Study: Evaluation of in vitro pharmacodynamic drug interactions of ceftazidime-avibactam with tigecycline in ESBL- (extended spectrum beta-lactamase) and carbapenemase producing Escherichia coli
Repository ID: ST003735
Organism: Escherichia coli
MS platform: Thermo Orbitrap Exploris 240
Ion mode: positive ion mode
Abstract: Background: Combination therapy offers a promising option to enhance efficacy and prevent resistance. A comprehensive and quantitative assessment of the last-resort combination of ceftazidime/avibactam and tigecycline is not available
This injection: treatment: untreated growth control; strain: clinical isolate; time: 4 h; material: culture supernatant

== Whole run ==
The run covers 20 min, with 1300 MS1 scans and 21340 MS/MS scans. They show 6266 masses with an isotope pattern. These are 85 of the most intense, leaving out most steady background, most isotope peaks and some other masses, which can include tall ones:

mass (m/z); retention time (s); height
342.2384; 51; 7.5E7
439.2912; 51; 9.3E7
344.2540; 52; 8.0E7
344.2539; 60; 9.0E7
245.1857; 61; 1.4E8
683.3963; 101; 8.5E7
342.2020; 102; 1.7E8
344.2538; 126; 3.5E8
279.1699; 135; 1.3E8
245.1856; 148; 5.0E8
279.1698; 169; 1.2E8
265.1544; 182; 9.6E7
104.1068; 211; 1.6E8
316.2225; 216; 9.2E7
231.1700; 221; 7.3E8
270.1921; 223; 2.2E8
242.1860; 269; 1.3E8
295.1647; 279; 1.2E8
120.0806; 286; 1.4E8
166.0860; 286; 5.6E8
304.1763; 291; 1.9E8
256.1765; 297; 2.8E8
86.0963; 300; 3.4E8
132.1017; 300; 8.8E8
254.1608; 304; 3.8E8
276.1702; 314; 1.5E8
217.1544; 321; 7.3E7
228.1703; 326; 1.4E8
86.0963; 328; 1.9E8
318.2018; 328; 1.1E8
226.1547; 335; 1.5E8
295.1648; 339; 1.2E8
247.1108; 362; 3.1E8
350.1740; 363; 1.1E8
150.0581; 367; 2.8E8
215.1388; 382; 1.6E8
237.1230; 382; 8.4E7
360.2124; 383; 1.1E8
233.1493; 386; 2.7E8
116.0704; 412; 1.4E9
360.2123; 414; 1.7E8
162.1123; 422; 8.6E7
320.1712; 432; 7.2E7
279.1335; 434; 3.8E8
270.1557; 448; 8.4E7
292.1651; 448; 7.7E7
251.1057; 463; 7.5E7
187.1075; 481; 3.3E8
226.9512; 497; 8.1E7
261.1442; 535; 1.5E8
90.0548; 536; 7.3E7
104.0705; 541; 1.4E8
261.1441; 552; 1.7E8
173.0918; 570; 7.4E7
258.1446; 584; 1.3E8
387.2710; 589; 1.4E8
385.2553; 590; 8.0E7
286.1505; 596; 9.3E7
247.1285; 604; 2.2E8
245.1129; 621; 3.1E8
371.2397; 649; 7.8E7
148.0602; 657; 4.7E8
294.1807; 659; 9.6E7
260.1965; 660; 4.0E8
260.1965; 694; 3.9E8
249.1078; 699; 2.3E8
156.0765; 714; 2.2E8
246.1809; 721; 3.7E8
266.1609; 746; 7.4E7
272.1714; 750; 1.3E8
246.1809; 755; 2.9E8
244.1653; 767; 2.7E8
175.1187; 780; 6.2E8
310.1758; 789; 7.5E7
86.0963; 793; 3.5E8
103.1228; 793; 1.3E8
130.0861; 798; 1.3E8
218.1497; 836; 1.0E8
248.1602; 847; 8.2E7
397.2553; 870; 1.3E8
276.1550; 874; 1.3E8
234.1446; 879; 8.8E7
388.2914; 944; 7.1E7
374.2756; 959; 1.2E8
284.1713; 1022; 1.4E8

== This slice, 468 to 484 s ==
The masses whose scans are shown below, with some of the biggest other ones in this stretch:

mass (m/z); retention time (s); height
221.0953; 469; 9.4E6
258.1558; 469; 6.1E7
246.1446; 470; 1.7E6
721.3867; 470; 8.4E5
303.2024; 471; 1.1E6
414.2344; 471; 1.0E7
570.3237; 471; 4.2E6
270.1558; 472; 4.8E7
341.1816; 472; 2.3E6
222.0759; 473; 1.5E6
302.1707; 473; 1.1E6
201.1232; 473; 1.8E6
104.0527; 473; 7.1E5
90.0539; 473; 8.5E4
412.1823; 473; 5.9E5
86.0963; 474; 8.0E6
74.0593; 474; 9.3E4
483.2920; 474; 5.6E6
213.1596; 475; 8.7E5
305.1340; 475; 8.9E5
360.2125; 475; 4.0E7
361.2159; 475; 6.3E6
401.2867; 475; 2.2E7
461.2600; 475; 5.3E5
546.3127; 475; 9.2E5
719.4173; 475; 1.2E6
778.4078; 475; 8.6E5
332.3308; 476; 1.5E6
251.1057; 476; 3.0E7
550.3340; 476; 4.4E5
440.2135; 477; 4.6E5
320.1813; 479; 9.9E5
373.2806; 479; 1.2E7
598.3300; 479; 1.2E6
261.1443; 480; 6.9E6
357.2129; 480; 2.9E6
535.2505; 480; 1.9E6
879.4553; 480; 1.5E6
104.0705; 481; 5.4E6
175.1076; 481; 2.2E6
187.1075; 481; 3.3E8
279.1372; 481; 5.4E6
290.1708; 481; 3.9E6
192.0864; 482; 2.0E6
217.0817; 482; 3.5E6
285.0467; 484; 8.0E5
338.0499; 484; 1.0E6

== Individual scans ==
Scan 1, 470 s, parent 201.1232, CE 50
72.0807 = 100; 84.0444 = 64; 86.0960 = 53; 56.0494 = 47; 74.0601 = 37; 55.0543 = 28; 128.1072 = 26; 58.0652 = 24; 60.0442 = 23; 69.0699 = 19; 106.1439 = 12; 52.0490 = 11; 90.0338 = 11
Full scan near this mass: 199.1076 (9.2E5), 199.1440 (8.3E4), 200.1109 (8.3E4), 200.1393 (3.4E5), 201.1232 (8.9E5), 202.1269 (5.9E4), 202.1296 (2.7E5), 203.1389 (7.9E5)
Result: Composition C9H17N2O3+; not identified further. Confidence 1.00.
Peaks:
m/z 128.1072 C7H14NO+
m/z 90.0338 C6H4N+
m/z 86.0960 C5H12N+
m/z 84.0444 C4H6NO+
m/z 74.0601 C3H8NO+
m/z 72.0807 C4H10N+
m/z 69.0699 C5H9+
m/z 60.0442 C2H6NO+
m/z 58.0652 C3H8N+
m/z 56.0494 C3H6N+
m/z 55.0543 C4H7+

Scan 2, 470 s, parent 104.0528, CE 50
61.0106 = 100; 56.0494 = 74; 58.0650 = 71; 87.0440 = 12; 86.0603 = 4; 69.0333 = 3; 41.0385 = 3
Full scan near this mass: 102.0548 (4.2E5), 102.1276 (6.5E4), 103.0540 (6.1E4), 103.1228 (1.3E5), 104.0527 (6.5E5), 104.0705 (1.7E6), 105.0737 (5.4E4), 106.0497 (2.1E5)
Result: Composition C4H10NS+; not identified further. May be an in-source fragment. Confidence 1.00.
Peaks:
m/z 61.0106 C2H5S+
m/z 58.0650 C3H8N+
m/z 56.0494 C3H6N+

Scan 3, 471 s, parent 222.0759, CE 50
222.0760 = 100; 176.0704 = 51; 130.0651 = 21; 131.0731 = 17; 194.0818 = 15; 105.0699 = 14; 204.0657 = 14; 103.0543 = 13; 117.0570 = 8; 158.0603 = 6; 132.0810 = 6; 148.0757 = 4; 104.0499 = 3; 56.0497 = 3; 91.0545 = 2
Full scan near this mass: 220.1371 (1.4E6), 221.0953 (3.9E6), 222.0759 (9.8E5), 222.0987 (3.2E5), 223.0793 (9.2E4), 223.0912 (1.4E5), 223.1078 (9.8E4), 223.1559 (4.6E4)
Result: C11H12NO4+; most likely C11H11NO4 as [M+H]+. No structure assigned. Confidence 0.99.
Peaks:
m/z 222.0760 C11H12NO4+ (precursor)
m/z 204.0657 C11H10NO3+
m/z 194.0818 C10H12NO3+
m/z 176.0704 C10H10NO2+
m/z 158.0603 C10H8NO+
m/z 148.0757 C9H10NO+
m/z 132.0810 C9H10N+
m/z 131.0731 C9H9N+•
m/z 130.0651 C9H8N+
m/z 117.0570 C8H7N+•
m/z 105.0699 C8H9+
m/z 104.0499 C7H6N+
m/z 103.0543 C8H7+
m/z 91.0545 C7H7+
m/z 56.0497 C3H6N+

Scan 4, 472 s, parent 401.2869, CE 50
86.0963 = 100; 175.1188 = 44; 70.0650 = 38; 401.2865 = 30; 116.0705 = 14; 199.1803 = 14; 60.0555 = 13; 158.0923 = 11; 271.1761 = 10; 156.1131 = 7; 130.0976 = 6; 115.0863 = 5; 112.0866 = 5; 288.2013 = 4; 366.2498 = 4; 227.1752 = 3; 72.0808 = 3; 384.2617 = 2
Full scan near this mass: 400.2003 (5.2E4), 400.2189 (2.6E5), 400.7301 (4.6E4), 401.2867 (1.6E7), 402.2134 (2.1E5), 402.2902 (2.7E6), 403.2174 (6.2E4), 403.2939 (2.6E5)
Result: [M+H]+ of C18H36N6O4: isoleucylleucylarginine, CCC(C)C(N)C(=O)NC(CC(C)C)C(=O)NC(CCCN=C(N)N)C(=O)O, or an isomer much like it. Confidence 0.98. Likely class: Polypeptides.
Peaks:
m/z 401.2865 C18H37N6O4+ (precursor)
m/z 271.1761 C12H23N4O3+
m/z 199.1803 C11H23N2O+
m/z 175.1188 C6H15N4O2+
m/z 158.0923 C6H12N3O2+
m/z 156.1131 C7H14N3O+
m/z 130.0976 C5H12N3O+
m/z 116.0705 C5H10NO2+
m/z 115.0863 C5H11N2O+
m/z 112.0866 C5H10N3+
m/z 86.0963 C5H12N+
m/z 70.0650 C4H8N+

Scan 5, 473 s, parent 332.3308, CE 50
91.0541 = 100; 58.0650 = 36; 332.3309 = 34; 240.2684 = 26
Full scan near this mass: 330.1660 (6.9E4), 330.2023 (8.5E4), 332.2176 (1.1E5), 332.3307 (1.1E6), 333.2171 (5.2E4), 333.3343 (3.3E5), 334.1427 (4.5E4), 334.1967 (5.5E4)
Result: [M]+ of C23H42N: Benzyl-dimethyl-tetradecylammonium, CCCCCCCCCCCCCC[N+](C)(C)Cc1ccccc1, or an isomer much like it. Confidence 0.97.
Peaks:
m/z 332.3309 C23H42N+ (precursor)
m/z 240.2684 C16H34N+
m/z 91.0541 C7H7+
m/z 58.0650 C3H8N+

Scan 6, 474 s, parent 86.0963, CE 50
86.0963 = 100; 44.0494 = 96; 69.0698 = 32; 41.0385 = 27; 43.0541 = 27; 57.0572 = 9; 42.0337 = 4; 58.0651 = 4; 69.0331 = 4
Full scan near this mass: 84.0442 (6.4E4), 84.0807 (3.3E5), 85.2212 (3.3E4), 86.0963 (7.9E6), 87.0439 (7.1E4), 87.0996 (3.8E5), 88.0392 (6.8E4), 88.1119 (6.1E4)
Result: Composition C5H12N+; not identified further. May be an in-source fragment. Confidence 1.00.
Peaks:
m/z 86.0963 C5H12N+ (precursor)
m/z 69.0698 C5H9+
m/z 44.0494 C2H6N+
m/z 43.0541 C3H7+
m/z 42.0337 C2H4N+
m/z 41.0385 C3H5+

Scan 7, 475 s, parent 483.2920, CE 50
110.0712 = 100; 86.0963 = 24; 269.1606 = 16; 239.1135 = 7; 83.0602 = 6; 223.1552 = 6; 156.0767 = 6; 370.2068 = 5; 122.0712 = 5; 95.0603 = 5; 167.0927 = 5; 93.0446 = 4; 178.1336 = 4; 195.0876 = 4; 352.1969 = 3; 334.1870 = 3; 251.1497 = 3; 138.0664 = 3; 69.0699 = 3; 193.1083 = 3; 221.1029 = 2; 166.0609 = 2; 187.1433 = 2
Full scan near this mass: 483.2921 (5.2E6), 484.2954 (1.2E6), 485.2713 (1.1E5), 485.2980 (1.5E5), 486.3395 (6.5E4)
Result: C22H39N6O6+; most likely C22H38N6O6 as [M+H]+. No structure assigned. Confidence 1.00.
Peaks:
m/z 269.1606 C12H21N4O3+
m/z 239.1135 C10H15N4O3+
m/z 223.1552 C11H19N4O+
m/z 167.0927 C7H11N4O+
m/z 156.0767 C6H10N3O2+
m/z 122.0712 C6H8N3+
m/z 110.0712 C5H8N3+
m/z 95.0603 C5H7N2+
m/z 86.0963 C5H12N+
m/z 83.0602 C4H7N2+

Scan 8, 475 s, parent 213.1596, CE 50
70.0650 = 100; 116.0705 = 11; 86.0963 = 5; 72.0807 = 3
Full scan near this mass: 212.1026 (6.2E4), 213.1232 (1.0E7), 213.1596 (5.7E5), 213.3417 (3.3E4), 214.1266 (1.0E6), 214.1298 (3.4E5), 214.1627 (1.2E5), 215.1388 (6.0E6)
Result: Composition C11H21N2O2+; not identified further. Confidence 0.99.
Peaks:
m/z 116.0705 C5H10NO2+
m/z 86.0963 C5H12N+
m/z 70.0650 C4H8N+

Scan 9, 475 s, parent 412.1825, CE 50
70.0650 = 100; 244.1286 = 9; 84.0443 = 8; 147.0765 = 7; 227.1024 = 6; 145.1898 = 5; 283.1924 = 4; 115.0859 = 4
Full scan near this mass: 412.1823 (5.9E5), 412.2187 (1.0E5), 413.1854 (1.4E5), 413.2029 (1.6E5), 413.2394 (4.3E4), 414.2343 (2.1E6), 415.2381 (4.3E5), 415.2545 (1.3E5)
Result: C17H26N5O7+; most likely C17H25N5O7 as [M+H]+. No structure assigned. Confidence 0.94. Likely class: Polypeptides.
Peaks:
m/z 244.1286 C10H18N3O4+
m/z 227.1024 C10H15N2O4+
m/z 147.0765 C5H11N2O3+
m/z 84.0443 C4H6NO+
m/z 70.0650 C4H8N+
Structure candidates for C17H25N5O7 [M+H]+, most likely first:
CC(NC(=O)C1CCCN1C(=O)CNC(=O)C1CCC(=O)N1)C(=O)NCC(=O)O (in silico): 0.22
other: 0.78

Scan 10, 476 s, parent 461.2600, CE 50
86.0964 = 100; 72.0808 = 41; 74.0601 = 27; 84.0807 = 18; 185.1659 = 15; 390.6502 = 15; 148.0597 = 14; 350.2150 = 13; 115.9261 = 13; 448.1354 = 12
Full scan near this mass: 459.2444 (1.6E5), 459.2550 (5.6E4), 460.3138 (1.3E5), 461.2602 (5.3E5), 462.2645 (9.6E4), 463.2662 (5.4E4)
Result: C20H37N4O8+; most likely C20H36N4O8 as [M+H]+. No structure assigned. Confidence 0.97. Likely class: Polypeptides.
Peaks:
m/z 148.0597 C5H10NO4+
m/z 86.0964 C5H12N+
m/z 84.0807 C5H10N+
m/z 74.0601 C3H8NO+
m/z 72.0808 C4H10N+

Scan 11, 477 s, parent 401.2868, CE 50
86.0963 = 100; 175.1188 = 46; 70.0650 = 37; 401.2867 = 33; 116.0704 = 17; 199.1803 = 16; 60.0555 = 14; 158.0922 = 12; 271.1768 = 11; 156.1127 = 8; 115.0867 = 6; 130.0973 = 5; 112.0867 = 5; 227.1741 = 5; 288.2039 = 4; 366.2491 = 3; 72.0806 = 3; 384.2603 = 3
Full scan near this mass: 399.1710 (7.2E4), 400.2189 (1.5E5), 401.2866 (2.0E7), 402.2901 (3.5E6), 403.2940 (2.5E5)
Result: [M+H]+ of C18H36N6O4: isoleucylleucylarginine, CCC(C)C(N)C(=O)NC(CC(C)C)C(=O)NC(CCCN=C(N)N)C(=O)O, or an isomer much like it. Confidence 0.98.
Peaks:
m/z 401.2867 C18H37N6O4+ (precursor)
m/z 271.1768 C12H23N4O3+
m/z 199.1803 C11H23N2O+
m/z 175.1188 C6H15N4O2+
m/z 158.0922 C6H12N3O2+
m/z 156.1127 C7H14N3O+
m/z 130.0973 C5H12N3O+
m/z 116.0704 C5H10NO2+
m/z 115.0867 C5H11N2O+
m/z 112.0867 C5H10N3+
m/z 86.0963 C5H12N+
m/z 70.0650 C4H8N+

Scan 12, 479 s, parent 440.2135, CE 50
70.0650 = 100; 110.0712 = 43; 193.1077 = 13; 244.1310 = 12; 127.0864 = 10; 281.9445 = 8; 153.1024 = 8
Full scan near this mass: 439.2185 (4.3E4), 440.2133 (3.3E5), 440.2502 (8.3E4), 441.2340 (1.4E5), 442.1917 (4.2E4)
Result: Fragments with one fitting formula: 153.1024 C8H13N2O+, 127.0864 C6H11N2O+, 110.0712 C5H8N3+, 70.0650 C4H8N+. Commonly read as 110.0712 (histidine immonium), 70.0650 (proline immonium), though other structures fit. Tentative formulas, best first: C19H30N5O7+ 0.15.

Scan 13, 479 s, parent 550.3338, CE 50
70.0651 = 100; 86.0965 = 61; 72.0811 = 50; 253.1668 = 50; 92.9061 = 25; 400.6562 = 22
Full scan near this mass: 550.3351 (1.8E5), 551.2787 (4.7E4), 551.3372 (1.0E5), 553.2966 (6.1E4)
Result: C26H44N7O6+; most likely C26H43N7O6 as [M+H]+. No structure assigned. Confidence 0.88.
Peaks:
m/z 253.1668 C14H23NO3+•
m/z 86.0965 C5H12N+
m/z 72.0811 C4H10N+
m/z 70.0651 C4H8N+
Structure candidates for C26H43N7O6 [M+H]+, most likely first:
CC(C)CC(N)C(=O)NC(CCCNC(=N)N)C(=O)NC(C(=O)NC(Cc1ccc(O)cc1)C(=O)O)C(C)C (in silico): 0.08
CCC(C)C(N)C(=O)NC(CCCNC(=N)N)C(=O)NC(C(=O)NC(Cc1ccc(O)cc1)C(=O)O)C(C)C (in silico): 0.06
other: 0.86

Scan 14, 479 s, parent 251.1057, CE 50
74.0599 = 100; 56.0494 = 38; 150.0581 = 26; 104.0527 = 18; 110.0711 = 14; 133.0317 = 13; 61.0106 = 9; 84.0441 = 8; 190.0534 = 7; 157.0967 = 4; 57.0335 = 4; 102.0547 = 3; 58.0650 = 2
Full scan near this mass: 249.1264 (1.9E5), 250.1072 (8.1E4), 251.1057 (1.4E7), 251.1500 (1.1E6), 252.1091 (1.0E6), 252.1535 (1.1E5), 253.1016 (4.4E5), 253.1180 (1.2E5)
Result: Tentative: Thr-Met (C9H18N2O4S, [M+H]+), CSCCC(NC(=O)C(N)C(C)O)C(=O)O, or a close isomer.
Peaks:
m/z 190.0534 C7H12NO3S+
m/z 157.0967 C7H13N2O2+
m/z 150.0581 C5H12NO2S+
m/z 133.0317 C5H9O2S+
m/z 104.0527 C4H10NS+
m/z 102.0547 C4H8NO2+
m/z 84.0441 C4H6NO+
m/z 74.0599 C3H8NO+
m/z 61.0106 C2H5S+
m/z 58.0650 C3H8N+
m/z 57.0335 C3H5O+
m/z 56.0494 C3H6N+

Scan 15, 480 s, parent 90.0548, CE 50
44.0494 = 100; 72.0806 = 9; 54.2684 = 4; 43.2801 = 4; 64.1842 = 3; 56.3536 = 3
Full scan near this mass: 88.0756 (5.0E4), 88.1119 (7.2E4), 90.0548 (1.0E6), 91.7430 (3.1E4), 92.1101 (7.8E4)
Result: Tentatively Alanine, CC(N)C(=O)O (C3H7NO2, [M+H]+). Confidence 0.51.
Peaks:
m/z 44.0494 C2H6N+
Structure candidates for C3H7NO2 [M+H]+, most likely first:
Alanine, CC(N)C(=O)O: 0.51
Sarcosine, CNCC(=O)O: 0.13
other: 0.36

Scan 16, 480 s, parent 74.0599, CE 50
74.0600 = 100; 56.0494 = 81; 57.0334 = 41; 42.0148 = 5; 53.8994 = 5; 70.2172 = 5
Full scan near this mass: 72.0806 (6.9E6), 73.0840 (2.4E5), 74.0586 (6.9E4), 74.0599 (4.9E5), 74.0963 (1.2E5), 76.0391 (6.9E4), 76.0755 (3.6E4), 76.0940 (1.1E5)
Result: Composition C3H8NO+; not identified further. Confidence 1.00.
Peaks:
m/z 74.0600 C3H8NO+ (precursor)
m/z 57.0334 C3H5O+
m/z 56.0494 C3H6N+
Structure candidates for C3H7NO [M+H]+, most likely first:
2-aminoprop-2-en-1-ol, C=C(N)CO: 0.08
Propanamide, CCC(N)=O: 0.07
N-Methylacetamide, CNC(C)=O: 0.06
Aminoacetone, CC(=O)CN: 0.05
3-aminoprop-2-en-1-ol, NC=CCO: 0.03
other: 0.71

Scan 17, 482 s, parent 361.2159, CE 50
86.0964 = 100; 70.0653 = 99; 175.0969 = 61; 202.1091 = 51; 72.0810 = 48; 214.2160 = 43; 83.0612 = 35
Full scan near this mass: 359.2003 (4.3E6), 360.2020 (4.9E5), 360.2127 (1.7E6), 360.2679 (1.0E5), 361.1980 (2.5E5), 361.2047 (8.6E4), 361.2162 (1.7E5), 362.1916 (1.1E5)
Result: C16H30N3O6+; most likely C16H29N3O6 as [M+H]+. No structure assigned. What was isolated is the M+1 isotope of that ion. Confidence 0.92. The spectrum may be mixed.

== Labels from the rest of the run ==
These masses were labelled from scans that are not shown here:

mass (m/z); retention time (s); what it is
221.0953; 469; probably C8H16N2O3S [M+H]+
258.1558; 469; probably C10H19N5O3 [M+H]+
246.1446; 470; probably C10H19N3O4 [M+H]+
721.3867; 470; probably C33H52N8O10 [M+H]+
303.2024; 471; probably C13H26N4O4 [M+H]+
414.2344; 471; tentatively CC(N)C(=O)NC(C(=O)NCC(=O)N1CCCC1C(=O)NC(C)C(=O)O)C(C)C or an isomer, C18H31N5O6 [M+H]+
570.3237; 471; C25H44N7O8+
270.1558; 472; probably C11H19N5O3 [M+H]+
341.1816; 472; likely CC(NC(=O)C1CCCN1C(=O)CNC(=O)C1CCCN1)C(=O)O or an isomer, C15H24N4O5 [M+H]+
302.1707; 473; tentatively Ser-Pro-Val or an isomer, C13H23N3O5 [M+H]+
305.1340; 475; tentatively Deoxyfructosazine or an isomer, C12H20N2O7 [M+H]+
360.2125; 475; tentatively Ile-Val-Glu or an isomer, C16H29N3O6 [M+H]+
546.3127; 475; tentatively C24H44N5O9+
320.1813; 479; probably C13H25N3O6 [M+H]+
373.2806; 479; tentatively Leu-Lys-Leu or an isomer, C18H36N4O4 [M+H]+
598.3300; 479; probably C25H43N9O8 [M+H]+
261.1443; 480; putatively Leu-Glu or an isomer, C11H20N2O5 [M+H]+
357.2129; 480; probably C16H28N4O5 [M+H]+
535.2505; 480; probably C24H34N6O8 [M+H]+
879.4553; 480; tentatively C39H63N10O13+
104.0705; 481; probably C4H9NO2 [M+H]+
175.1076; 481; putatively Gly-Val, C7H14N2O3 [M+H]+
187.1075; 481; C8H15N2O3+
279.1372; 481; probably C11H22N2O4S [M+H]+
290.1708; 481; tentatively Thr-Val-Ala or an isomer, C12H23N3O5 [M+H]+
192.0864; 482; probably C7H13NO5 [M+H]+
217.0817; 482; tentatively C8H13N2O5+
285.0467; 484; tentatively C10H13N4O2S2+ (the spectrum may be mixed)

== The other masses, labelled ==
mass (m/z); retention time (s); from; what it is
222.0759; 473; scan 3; probably C11H11NO4 [M+H]+
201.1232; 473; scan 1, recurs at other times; C9H17N2O3+ (perhaps background, or a peak's tail)
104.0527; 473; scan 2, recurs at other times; C4H10NS+ (perhaps background, or a peak's tail)
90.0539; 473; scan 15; tentatively Alanine, C3H7NO2 [M+H]+
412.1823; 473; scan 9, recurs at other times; probably C17H25N5O7 [M+H]+ (perhaps background, or a peak's tail)
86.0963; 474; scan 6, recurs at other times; C5H12N+ (perhaps background, or a peak's tail)
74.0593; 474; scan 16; C3H8NO+
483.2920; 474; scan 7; probably C22H38N6O6 [M+H]+
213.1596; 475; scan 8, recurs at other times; C11H21N2O2+ (perhaps background, or a peak's tail)
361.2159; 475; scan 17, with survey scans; probably an isotope peak of 360.2125
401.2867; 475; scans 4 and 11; isoleucylleucylarginine or an isomer, C18H36N6O4 [M+H]+
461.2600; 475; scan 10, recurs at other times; probably C20H36N4O8 [M+H]+ (perhaps background, or a peak's tail)
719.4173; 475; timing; probably [2M+H]+ of the molecule that gives 360.2125 (tentatively Ile-Val-Glu or an isomer)
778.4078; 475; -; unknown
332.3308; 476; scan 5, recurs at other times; Benzyl-dimethyl-tetradecylammonium or an isomer, C23H42N [M]+, usually a lab contaminant (perhaps background, or a peak's tail)
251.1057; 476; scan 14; tentatively Thr-Met or an isomer, C9H18N2O4S [M+H]+
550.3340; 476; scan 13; probably C26H43N7O6 [M+H]+
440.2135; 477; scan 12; unknown
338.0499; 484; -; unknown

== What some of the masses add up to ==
- At 475 s, 2 masses probably come from one molecule, tentatively Ile-Val-Glu or an isomer (C16H29N3O6): 360.2125 [M+H]+ and 719.4173 [2M+H]+.